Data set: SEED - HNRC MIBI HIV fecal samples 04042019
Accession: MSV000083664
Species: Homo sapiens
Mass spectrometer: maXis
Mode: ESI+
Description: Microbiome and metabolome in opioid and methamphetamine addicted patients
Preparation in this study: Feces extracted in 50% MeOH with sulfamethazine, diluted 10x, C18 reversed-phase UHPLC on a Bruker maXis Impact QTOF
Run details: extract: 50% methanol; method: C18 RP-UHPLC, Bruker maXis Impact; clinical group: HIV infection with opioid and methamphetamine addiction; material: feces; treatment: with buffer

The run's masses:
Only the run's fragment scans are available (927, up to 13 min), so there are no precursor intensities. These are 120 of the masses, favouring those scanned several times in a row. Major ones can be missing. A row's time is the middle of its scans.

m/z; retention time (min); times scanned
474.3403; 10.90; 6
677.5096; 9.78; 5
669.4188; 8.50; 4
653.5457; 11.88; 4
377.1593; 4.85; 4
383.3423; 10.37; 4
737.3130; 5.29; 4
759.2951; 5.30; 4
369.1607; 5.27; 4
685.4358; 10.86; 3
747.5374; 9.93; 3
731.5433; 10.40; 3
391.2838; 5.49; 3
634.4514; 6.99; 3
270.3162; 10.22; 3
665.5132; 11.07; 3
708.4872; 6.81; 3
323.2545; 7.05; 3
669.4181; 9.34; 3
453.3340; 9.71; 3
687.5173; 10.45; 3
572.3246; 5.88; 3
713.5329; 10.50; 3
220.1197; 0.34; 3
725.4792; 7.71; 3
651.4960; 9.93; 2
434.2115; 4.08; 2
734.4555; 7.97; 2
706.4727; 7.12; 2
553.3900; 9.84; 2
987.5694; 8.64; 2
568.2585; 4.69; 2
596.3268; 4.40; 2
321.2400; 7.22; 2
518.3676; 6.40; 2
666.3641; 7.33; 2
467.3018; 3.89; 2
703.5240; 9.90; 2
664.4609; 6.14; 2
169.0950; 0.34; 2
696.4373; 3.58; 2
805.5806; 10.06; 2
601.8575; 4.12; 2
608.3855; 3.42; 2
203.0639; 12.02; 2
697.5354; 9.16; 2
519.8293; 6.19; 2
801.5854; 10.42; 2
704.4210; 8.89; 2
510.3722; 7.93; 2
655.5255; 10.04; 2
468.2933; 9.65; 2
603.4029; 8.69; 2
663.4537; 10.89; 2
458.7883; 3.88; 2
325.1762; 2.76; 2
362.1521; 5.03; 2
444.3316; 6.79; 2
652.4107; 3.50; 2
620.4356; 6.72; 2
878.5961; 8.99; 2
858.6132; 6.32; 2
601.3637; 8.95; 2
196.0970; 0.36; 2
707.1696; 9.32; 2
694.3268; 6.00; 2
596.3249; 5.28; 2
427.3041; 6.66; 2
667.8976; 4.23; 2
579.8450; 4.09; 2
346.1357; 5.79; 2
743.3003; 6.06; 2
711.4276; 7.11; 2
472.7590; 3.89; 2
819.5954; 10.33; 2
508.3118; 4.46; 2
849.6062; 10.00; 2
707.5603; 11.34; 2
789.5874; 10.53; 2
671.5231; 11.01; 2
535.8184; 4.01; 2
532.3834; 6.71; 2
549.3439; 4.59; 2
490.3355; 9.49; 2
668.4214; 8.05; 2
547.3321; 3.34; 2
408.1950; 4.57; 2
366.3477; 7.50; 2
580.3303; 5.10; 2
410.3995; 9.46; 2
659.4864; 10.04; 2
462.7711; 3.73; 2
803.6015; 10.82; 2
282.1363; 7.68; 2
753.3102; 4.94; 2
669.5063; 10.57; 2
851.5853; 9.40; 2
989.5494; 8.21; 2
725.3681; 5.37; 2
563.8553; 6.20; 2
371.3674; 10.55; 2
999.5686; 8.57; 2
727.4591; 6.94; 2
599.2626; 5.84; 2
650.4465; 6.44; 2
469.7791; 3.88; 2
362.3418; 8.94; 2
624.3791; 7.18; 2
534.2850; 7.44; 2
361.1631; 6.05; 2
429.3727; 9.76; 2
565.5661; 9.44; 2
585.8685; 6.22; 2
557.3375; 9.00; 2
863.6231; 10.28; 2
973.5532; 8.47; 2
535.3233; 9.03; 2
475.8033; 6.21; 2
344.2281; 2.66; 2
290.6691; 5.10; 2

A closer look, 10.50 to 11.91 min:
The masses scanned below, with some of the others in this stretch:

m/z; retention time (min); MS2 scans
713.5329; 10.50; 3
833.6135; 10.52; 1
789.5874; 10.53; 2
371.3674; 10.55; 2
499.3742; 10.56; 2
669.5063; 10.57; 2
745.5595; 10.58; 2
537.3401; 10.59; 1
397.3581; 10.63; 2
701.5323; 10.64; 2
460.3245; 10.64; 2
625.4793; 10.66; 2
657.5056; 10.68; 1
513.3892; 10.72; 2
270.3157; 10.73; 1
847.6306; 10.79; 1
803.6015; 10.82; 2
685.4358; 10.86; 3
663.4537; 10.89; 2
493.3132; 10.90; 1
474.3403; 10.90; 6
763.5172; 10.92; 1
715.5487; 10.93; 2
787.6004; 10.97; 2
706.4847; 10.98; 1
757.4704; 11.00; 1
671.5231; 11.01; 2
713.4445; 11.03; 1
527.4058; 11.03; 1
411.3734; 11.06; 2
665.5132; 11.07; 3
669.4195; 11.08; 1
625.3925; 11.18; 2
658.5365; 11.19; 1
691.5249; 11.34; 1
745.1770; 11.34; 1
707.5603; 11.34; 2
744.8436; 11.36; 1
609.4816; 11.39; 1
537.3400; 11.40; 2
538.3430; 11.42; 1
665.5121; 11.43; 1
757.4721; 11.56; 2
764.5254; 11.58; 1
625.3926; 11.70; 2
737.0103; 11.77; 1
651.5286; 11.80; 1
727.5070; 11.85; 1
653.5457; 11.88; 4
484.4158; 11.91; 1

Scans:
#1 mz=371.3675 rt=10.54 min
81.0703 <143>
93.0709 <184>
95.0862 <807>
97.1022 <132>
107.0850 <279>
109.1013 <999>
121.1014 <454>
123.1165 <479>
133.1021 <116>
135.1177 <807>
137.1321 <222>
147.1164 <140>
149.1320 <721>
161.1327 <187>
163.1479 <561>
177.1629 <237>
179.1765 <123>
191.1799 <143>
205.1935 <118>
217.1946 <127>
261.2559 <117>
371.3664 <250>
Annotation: Assigned ions: 135.1177 C10H15+, 109.1013 C8H13+, 95.0862 C7H11+. The ion is C27H47+. Estimated probability 1.00. Likely class: Steroids and steroid derivatives.

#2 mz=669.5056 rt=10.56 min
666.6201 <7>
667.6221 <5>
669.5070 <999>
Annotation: Reads as inorganic or metal-containing ion. Estimated probability 0.80.

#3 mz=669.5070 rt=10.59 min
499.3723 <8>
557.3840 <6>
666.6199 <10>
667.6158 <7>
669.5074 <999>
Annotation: Reads as inorganic or metal-containing ion. This scan alone may not settle the call. Estimated probability 0.78.

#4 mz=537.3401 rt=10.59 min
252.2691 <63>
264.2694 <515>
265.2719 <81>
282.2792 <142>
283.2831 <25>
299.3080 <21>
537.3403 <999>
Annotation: Ion formula probably C28H50NaO8+. Another ion of the same compound would help confirm this.

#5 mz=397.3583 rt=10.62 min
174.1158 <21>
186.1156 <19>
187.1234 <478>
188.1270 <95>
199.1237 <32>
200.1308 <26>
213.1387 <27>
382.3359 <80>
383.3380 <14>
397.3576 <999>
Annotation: Candidate ion formulas, none certain: C27H45N2+, score 0.88. Top candidate: [M+H]+ of C27H44N2. Under C27H45N2+: assigned ions: 199.1237 C13H15N2+, 187.1234 C12H15N2+. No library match.

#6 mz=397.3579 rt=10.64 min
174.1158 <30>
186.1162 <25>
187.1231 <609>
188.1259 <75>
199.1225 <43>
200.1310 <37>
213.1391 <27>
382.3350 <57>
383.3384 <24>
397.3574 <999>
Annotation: Candidate ion formulas, none certain: C27H45N2+, score 0.64. Top candidate: [M+H]+ of C27H44N2. Under C27H45N2+: assigned product ions: 213.1391 C14H17N2+, 187.1231 C12H15N2+. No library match.

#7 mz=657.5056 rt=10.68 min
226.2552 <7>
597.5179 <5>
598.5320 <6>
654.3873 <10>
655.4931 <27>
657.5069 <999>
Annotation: Ion formula probably C39H70NaO6+.

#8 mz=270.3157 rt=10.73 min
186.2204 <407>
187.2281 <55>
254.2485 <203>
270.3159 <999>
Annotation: The ion is C18H40N+. This scan alone may not settle the call.

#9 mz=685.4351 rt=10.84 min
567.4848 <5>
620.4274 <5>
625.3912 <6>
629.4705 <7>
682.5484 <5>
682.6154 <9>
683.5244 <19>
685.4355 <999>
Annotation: The ion is C42H63NaO4P+. Another ion of the same compound would help confirm this.

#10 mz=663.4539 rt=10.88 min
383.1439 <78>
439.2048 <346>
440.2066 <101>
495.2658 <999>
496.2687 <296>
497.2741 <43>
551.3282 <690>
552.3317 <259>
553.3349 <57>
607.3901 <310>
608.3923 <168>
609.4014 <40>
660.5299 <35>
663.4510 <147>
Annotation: Peaks explained: 551.3282 C34H48O4P+, 495.2658 C30H40O4P+. Tris(2,4-di-tert-butylphenyl)phosphate, C42H63O4P, [M+H]+, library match (level 2). SMILES CC(C)(C)c1ccc(OP(=O)(Oc2ccc(C(C)(C)C)cc2C(C)(C)C)Oc2ccc(C(C)(C)C)cc2C(C)(C)C)c(C(C)(C)C)c1. Belongs to Organic acids and derivatives / Organic phosphoric acids and derivatives.

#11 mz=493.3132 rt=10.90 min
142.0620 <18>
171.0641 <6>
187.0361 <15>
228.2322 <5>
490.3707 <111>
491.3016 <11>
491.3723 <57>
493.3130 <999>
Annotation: The ion is C26H46NaO7+. Another ion of the same compound would help confirm this.

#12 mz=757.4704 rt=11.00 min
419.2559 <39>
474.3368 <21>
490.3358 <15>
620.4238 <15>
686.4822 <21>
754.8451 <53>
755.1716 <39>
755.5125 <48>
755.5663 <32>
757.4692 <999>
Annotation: Ion formula probably C38H70NaO13+. Another ion of the same compound would help confirm this.

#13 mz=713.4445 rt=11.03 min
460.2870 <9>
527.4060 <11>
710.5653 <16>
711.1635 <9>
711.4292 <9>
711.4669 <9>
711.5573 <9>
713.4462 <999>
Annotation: Ion formula probably C36H66NaO12+. Another ion of the same compound would help confirm this.

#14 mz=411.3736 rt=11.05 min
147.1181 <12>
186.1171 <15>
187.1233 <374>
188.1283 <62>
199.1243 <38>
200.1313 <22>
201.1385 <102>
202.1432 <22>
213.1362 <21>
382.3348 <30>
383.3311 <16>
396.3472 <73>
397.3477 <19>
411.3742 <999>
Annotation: Ion formula probably C28H47N2+. This scan alone may not settle the call. Estimated probability 0.80.

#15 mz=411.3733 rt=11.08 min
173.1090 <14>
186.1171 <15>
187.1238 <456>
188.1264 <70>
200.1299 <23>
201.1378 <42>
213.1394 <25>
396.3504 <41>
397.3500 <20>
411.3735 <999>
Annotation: Ion formula probably C28H47N2+. This scan alone may not settle the call. Estimated probability 0.80.

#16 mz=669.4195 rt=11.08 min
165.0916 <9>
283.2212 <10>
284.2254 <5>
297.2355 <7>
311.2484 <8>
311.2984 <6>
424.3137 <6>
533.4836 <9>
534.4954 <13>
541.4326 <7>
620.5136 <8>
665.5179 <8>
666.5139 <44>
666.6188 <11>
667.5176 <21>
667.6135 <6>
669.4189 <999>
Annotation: Ion formula probably C34H62NaO11+. Another ion of the same compound would help confirm this.

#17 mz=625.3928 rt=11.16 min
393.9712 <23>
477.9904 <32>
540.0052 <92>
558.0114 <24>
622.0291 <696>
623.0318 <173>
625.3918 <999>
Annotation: Ion formula probably C32H58NaO10+. Another ion of the same compound would help confirm this.

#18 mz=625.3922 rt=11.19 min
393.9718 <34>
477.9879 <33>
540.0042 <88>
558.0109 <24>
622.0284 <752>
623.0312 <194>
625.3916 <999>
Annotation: Ion formula probably C32H58NaO10+. Another ion of the same compound would help confirm this.

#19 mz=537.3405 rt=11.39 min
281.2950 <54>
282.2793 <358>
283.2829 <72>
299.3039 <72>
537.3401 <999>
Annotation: Ion formula probably C28H50NaO8+. Another ion of the same compound would help confirm this.

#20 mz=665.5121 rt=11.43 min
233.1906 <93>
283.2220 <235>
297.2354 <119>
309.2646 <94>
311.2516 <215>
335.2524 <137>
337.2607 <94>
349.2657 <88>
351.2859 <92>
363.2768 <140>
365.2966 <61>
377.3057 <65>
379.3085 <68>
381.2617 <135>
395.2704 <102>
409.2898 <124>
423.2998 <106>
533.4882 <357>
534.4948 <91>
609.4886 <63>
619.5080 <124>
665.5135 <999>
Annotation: Precursor loses CH2O2 to 619.5080. No confident formula. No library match.

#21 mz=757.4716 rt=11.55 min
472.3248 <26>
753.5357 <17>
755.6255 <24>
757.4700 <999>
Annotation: The ion is C38H70NaO13+. Another ion of the same compound would help confirm this.

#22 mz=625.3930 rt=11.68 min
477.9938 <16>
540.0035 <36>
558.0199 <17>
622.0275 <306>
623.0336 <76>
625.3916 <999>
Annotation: Ion formula probably C32H58NaO10+. Another ion of the same compound would help confirm this.

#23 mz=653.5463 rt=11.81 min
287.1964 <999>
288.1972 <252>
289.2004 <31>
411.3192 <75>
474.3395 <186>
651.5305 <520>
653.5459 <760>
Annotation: Candidate ion formulas, none certain: C38H73N2O6+, score 0.25. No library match.

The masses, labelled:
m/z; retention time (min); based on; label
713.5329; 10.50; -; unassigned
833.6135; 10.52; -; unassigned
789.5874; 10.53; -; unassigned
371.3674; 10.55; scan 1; C27H47+
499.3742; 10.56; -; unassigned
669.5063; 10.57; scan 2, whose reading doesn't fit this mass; unassigned
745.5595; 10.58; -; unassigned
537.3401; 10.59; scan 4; tentatively C28H50NaO8+
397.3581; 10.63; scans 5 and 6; unassigned
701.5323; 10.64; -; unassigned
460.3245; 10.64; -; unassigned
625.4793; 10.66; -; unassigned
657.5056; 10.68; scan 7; tentatively C39H70NaO6+
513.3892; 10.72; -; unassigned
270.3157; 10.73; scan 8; probably C18H40N+
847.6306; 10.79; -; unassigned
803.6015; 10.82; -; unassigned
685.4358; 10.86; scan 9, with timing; probably [M+Na]+ of the molecule that gives 663.4537 (putatively Tris(2,4-di-tert-butylphenyl)phosphate), usually a lab contaminant
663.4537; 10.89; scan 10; putatively Tris(2,4-di-tert-butylphenyl)phosphate, C42H63O4P [M+H]+, usually a lab contaminant
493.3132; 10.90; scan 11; probably C26H46NaO7+
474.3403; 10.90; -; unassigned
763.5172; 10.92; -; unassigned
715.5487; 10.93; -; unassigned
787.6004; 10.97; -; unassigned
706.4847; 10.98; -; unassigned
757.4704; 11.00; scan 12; tentatively C38H70NaO13+
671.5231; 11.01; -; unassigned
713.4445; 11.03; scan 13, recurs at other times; tentatively C36H66NaO12+ (perhaps background, or a peak's tail)
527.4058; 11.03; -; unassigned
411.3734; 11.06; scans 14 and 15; tentatively C28H47N2+
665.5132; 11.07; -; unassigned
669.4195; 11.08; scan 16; tentatively C34H62NaO11+
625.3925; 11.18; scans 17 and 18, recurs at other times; tentatively C32H58NaO10+ (perhaps background, or a peak's tail)
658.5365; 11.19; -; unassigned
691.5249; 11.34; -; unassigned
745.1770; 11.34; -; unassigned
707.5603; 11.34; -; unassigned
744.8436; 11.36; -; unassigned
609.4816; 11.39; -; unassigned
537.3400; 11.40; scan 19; tentatively C28H50NaO8+
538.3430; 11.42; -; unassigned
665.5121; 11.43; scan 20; unassigned
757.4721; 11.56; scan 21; probably C38H70NaO13+
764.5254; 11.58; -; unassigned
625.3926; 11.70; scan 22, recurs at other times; tentatively C32H58NaO10+ (perhaps background, or a peak's tail)
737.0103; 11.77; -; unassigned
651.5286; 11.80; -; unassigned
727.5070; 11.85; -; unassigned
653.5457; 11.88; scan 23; unassigned
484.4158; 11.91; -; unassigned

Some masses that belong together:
- At 10.89 min, 2 masses probably come from one molecule, putatively Tris(2,4-di-tert-butylphenyl)phosphate (C42H63O4P), usually a lab contaminant: 663.4537 [M+H]+ and 685.4358 [M+Na]+.